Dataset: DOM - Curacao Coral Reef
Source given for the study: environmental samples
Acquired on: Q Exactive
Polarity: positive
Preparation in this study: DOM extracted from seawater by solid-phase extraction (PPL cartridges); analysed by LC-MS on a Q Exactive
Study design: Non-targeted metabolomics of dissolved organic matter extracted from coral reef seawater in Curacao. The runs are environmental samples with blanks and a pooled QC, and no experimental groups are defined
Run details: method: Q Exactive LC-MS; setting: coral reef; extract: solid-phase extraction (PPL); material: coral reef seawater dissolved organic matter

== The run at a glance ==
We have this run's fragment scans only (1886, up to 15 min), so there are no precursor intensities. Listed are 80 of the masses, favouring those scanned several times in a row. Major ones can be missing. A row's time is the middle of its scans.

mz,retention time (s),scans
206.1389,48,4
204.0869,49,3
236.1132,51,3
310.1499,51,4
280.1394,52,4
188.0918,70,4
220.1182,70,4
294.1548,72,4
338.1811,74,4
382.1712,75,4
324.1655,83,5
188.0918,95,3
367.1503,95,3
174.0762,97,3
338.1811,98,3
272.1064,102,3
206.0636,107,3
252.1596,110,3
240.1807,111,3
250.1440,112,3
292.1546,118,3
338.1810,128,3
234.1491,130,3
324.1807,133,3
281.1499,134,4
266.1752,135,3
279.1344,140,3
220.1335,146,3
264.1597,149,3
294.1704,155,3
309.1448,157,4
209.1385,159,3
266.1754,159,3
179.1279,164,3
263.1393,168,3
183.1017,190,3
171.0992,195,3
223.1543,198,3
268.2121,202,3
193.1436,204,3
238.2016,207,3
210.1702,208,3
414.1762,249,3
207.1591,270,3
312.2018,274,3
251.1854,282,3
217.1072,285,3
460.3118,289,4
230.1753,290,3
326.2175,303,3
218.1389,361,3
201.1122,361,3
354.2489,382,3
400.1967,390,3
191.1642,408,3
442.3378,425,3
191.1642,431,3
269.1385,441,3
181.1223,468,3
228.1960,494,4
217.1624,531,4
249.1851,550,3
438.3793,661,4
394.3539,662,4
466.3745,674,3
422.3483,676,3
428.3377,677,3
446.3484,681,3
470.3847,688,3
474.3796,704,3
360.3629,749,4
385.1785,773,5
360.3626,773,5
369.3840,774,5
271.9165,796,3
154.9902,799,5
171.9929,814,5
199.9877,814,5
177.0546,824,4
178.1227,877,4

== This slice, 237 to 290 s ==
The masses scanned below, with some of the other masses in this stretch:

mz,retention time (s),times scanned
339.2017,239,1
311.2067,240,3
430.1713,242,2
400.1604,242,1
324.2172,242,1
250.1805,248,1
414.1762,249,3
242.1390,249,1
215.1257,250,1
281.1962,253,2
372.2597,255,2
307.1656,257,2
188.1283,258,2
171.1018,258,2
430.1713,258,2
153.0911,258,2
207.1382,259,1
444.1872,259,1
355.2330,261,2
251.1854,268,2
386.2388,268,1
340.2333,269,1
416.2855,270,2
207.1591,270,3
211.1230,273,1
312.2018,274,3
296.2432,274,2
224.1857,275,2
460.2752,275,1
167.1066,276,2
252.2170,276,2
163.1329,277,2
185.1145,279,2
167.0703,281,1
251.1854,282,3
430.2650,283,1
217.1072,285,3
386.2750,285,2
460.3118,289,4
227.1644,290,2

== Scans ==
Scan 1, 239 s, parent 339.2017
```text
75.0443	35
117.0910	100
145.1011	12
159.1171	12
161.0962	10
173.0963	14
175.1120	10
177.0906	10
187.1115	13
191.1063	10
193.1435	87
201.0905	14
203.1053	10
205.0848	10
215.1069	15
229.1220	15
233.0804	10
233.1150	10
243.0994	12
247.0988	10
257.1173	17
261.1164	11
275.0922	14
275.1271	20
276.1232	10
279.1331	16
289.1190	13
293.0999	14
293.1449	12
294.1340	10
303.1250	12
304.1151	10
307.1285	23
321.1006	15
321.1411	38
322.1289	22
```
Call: Mass differences fit C6H10O4 to 193.1435. By mass alone: 117.0910 C6H13O2+, 75.0443 C3H7O2+.

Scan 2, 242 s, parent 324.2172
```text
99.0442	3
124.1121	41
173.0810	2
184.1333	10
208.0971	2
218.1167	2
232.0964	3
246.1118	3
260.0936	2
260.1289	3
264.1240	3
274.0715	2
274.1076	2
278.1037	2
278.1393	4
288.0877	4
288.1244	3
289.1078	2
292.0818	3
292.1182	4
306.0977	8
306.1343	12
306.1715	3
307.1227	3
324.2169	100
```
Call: Ion C18H30NO4+, likely [M+H]+ of C18H29NO4; structure open.
Annotated peaks:
- 99.0442 C5H7O2+
- 124.1121 C8H14N+
- 173.0810 C8H13O4+
- 184.1333 C10H18NO2+
- 208.0971 C11H14NO3+
- 324.2169 C18H30NO4+ precursor

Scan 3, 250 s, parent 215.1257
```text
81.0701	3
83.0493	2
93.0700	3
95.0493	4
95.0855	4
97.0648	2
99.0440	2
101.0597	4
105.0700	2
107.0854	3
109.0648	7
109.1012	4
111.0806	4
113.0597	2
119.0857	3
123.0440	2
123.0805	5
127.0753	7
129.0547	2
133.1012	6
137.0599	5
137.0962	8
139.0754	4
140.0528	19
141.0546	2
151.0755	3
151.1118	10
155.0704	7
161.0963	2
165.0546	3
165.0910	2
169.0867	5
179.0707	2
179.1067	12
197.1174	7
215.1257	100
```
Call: Composition C9H20NaO4+; not identified further. This ion alone may not settle the call.

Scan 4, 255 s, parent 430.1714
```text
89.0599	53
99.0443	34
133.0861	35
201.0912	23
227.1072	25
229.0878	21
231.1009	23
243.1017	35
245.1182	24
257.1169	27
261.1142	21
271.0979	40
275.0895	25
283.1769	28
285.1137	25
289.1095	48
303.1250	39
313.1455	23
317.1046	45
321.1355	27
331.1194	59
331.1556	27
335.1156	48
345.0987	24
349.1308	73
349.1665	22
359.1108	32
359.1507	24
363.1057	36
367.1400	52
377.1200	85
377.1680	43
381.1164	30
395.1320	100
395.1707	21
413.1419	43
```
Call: Composition C19H28NO10+; not identified further. A better scan would help confirm this.

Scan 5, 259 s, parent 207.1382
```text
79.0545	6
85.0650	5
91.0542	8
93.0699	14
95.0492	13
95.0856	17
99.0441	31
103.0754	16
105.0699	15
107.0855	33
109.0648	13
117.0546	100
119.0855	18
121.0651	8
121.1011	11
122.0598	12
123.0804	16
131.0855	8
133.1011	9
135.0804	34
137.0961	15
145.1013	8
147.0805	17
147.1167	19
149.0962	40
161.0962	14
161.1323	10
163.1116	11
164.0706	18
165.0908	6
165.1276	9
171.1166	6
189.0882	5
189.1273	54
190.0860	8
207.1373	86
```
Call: Ion C13H19O2+, likely [M+H]+ of C13H18O2; structure open.
Annotated peaks:
- 79.0545 C6H7+
- 85.0650 C5H9O+
- 91.0542 C7H7+
- 93.0699 C7H9+
- 95.0492 C6H7O+
- 95.0856 C7H11+
- 99.0441 C5H7O2+
- 103.0754 C5H11O2+
- 105.0699 C8H9+
- 107.0855 C8H11+
- 109.0648 C7H9O+ (loss of C6H10O)
- 119.0855 C9H11+ (loss of C4H8O2)
- 121.0651 C8H9O+ (loss of C5H10O)
- 121.1011 C9H13+ (loss of C4H6O2)
- 123.0804 C8H11O+ (loss of C5H8O)
- 131.0855 C10H11+ (loss of C3H8O2)
- 133.1011 C10H13+ (loss of C3H6O2)
- 135.0804 C9H11O+ (loss of C4H8O)
- 137.0961 C9H13O+ (loss of C4H6O)
- 145.1013 C11H13+ (loss of C2H6O2)
- 147.0805 C10H11O+ (loss of C3H8O)
- 147.1167 C11H15+ (loss of C2H4O2)
- 149.0962 C10H13O+ (loss of C3H6O)
- 161.0962 C11H13O+ (loss of C2H6O)
- 161.1323 C12H17+ (loss of CH2O2)
- 163.1116 C11H15O+ (loss of C2H4O)
- 165.0908 C10H13O2+ (loss of C3H6)
- 165.1276 C11H17O+ (loss of C2H2O)
- 171.1166 C13H15+ (loss of 2 H2O)
- 189.1273 C13H17O+ (loss of H2O)
- 207.1373 C13H19O2+ precursor

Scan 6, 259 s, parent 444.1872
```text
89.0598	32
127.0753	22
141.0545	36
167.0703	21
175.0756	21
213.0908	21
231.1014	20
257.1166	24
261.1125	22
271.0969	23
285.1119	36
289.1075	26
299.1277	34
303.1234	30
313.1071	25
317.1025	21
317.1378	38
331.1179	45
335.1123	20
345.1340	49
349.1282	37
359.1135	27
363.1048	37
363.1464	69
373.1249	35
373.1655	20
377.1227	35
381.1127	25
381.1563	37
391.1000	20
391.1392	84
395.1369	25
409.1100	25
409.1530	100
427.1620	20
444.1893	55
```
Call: By mass alone: 167.0703 C9H11O3+, 141.0545 C7H9O3+, 127.0753 C7H11O2+, 89.0598 C4H9O2+. Commonly read as 89.0598 (polyethylene glycol unit), though other structures fit.

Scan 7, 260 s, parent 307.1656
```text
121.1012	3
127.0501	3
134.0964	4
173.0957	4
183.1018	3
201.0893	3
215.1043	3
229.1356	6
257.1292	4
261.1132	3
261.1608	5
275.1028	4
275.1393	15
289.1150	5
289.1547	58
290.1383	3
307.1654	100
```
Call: Ion C16H23N2O4+, likely [M+H]+ of C16H22N2O4; structure open.
Annotated peaks:
- 121.1012 C9H13+
- 127.0501 C5H7N2O2+
- 134.0964 C9H12N+
- 173.0957 C12H13O+
- 183.1018 C10H15O3+
- 257.1292 C15H17N2O2+
- 275.1393 C15H19N2O3+ (loss of CH4O)
- 289.1547 C16H21N2O3+ (loss of H2O)
- 290.1383 C16H20NO4+ (loss of NH3)
- 307.1654 C16H23N2O4+ precursor

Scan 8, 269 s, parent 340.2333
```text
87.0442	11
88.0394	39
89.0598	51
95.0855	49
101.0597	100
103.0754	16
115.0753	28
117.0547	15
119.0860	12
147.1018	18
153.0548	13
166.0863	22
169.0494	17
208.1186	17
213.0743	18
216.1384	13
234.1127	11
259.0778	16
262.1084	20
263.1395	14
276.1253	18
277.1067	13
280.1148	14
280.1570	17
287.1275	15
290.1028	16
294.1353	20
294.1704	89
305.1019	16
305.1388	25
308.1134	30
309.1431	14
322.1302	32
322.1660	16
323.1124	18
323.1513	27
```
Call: Best ion formula, uncertain: C15H34NO7+. A better scan would help confirm this.

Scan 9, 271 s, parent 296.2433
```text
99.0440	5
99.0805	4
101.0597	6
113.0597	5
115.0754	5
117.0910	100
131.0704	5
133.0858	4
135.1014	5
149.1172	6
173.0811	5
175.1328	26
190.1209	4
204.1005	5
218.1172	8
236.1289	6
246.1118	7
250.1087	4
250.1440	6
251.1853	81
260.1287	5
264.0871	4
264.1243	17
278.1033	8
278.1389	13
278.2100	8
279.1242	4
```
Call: Tentatively CCOCC(C)OCC(C)OCC(C)OCC(C)O (C14H30O5, [M+NH4]+). Class: Organooxygen compounds.
Annotated peaks:
- 99.0440 C5H7O2+
- 99.0805 C6H11O+
- 101.0597 C5H9O2+
- 113.0597 C6H9O2+
- 115.0754 C6H11O2+
- 117.0910 C6H13O2+
- 131.0704 C6H11O3+
- 133.0858 C6H13O3+
- 135.1014 C6H15O3+
- 149.1172 C7H17O3+
- 251.1853 C12H27O5+ (loss of C2H7N)
Ranked candidates for C14H30O5 [M+NH4]+:
- CCOCC(C)OCC(C)OCC(C)OCC(C)O, p=57%
- 2-[2-[2-(2-ethoxypropoxy)propoxy]propoxy]propan-1-ol, CCOC(C)COC(C)COC(C)COC(C)CO, p=6%
- something else, p=37%

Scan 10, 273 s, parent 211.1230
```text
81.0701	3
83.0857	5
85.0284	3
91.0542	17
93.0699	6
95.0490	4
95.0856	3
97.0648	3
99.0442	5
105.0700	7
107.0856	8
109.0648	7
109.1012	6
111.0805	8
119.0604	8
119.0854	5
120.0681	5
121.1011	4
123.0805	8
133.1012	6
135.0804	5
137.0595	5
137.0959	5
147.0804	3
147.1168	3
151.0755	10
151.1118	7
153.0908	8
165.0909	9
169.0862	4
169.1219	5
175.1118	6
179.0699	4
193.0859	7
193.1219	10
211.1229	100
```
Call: By mass alone: 147.1168 C11H15+, 133.1012 C10H13+, 121.1011 C9H13+, 119.0854 C9H11+, 119.0604 C7H7N2+, 109.1012 C8H13+, 107.0856 C8H11+, 105.0700 C8H9+, 95.0856 C7H11+, 93.0699 C7H9+, 91.0542 C7H7+, 81.0701 C6H9+. Commonly read as 91.0542 (benzyl or tropylium), though other structures fit.

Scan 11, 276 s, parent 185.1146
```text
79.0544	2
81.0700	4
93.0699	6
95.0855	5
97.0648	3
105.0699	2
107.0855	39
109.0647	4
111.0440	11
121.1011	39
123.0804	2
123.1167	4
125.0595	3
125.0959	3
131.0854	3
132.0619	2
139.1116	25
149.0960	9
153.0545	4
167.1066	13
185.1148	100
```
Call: Composition C8H18NaO3+; not identified further. This ion alone may not settle the call.

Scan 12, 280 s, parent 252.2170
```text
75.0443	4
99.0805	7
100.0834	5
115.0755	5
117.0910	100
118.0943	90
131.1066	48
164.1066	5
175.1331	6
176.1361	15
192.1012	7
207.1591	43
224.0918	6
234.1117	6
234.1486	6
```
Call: Ion C12H30NO4+, likely [M+NH4]+ of C12H26O4; structure open.
Annotated peaks:
- 75.0443 C3H7O2+
- 99.0805 C6H11O+
- 115.0755 C6H11O2+
- 117.0910 C6H13O2+
- 131.1066 C7H15O2+
- 175.1331 C9H19O3+
- 207.1591 C10H23O4+ (loss of C2H7N)

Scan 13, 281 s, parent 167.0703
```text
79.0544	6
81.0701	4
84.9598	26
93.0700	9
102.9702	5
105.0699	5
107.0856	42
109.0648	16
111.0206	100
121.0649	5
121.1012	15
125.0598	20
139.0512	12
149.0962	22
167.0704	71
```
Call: Ion C9H11O3+, likely [M+H]+ of C9H10O3; structure open. Some main peaks are unassigned, so the spectrum may be mixed.

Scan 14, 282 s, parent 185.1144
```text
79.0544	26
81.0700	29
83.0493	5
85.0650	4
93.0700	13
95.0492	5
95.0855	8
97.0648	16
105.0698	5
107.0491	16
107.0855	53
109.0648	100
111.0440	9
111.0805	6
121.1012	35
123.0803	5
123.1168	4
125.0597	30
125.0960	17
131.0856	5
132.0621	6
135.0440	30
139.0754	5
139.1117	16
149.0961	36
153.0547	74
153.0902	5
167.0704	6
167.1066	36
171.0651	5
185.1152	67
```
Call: Best ion formula, uncertain: C8H18NaO3+. This ion alone may not settle the call.

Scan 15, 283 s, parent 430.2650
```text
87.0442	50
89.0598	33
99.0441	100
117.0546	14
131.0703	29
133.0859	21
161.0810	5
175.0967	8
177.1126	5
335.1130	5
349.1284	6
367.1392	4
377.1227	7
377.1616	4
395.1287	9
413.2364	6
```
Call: [M+NH4]+ of C18H36O10; a weak lead is COC(=O)CCOCCOCCOCCOCCOCCOCCOCCO or something close to it.
Annotated peaks:
- 87.0442 C4H7O2+
- 89.0598 C4H9O2+
- 99.0441 C5H7O2+
- 117.0546 C5H9O3+
- 131.0703 C6H11O3+
- 133.0859 C6H13O3+
- 161.0810 C7H13O4+
- 175.0967 C8H15O4+
- 177.1126 C8H17O4+
Ranked candidates for C18H36O10 [M+NH4]+:
- COC(=O)CCOCCOCCOCCOCCOCCOCCOCCO, p=27%
- something else, p=73%

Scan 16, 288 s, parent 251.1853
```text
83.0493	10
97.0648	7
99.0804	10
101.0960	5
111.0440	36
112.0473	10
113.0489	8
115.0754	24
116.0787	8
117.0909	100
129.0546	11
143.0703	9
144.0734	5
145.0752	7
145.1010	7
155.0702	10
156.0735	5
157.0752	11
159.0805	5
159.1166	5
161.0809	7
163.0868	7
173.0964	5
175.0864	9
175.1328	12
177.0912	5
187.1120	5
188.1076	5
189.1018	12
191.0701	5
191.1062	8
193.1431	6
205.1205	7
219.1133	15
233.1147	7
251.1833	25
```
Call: Ion C12H27O5+, likely [M+H]+ of C12H26O5; structure open. Class: Organooxygen compounds. A better scan would help confirm this.
Annotated peaks:
- 83.0493 C5H7O+
- 97.0648 C6H9O+
- 99.0804 C6H11O+
- 101.0960 C6H13O+
- 111.0440 C6H7O2+
- 115.0754 C6H11O2+
- 117.0909 C6H13O2+
- 129.0546 C6H9O3+
- 175.1328 C9H19O3+ (loss of C3H8O2)
- 193.1431 C9H21O4+ (loss of C3H6O)
- 251.1833 C12H27O5+ precursor
Ranked candidates for C12H26O5 [M+H]+:
- CC(O)COCC(C)OC(C)COCC(C)O, p=26%
- Tetrapropylene glycol, CC(O)COC(C)COC(C)COC(C)CO, p=16%
- CC(O)COC(C)COCC(C)OCC(C)O, p=15%
- 1-[2-[2-(2-hydroxypropoxy)propoxy]propoxy]propan-2-ol, CC(O)COCC(C)OCC(C)OCC(C)O, p=8%
- 3-[3-[3-(3-hydroxypropoxy)propoxy]propoxy]propan-1-ol, OCCCOCCCOCCCOCCCO, p=8%
- something else, p=27%

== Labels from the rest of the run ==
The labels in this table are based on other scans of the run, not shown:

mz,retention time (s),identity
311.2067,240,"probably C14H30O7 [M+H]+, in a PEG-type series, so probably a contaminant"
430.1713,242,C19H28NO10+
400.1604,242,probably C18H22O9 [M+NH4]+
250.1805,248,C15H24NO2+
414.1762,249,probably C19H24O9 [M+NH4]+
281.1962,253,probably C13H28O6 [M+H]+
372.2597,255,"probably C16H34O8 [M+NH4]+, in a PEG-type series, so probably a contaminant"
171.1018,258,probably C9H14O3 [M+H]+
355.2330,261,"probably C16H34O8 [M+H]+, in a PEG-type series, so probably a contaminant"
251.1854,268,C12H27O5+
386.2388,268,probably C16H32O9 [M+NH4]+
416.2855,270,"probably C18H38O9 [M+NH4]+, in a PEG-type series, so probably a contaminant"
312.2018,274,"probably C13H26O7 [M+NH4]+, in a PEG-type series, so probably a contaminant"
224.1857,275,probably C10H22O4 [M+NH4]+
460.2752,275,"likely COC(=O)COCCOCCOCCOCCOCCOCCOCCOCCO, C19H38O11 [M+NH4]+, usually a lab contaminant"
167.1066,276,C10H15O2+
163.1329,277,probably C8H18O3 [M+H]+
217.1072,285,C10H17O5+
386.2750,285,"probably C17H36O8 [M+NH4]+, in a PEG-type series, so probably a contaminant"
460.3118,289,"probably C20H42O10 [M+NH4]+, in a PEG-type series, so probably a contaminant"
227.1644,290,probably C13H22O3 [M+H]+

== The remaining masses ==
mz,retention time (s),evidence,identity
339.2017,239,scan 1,unknown
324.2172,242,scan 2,probably C18H29NO4 [M+H]+
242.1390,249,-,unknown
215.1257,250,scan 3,probably C9H20NaO4+
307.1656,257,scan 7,probably C16H22N2O4 [M+H]+
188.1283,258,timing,probably [M+NH4]+ of the molecule that gives 171.1018 (C9H14O3)
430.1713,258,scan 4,probably C19H28NO10+
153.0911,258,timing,probably [M+H-H2O]+ of the molecule that gives 171.1018 (C9H14O3)
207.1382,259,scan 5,probably C13H18O2 [M+H]+
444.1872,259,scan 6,unknown
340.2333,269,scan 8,tentatively C15H34NO7+
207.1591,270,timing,probably [M+H]+ of the molecule that gives 224.1857 (C10H22O4)
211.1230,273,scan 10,unknown
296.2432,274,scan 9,"tentatively CCOCC(C)OCC(C)OCC(C)OCC(C)O, C14H30O5 [M+NH4]+, usually a lab contaminant"
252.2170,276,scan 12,probably C12H26O4 [M+NH4]+
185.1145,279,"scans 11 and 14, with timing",probably [M+Na]+ of the molecule that gives 163.1329 (C8H18O3)
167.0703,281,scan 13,probably C9H10O3 [M+H]+ (the spectrum may be mixed)
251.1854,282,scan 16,probably C12H26O5 [M+H]+
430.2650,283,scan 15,"tentatively COC(=O)CCOCCOCCOCCOCCOCCOCCOCCO or an isomer, C18H36O10 [M+NH4]+, usually a lab contaminant"

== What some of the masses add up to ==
- At 258 s, 3 masses probably come from one molecule, C9H14O3: 171.1018 [M+H]+, 188.1283 [M+NH4]+ and 153.0911 [M+H-H2O]+.
- At 275 s, 2 masses probably come from one molecule, C10H22O4: 224.1857 [M+NH4]+ and 207.1591 [M+H]+.
- At 277 s, 2 masses probably come from one molecule, C8H18O3: 163.1329 [M+H]+ and 185.1145 [M+Na]+.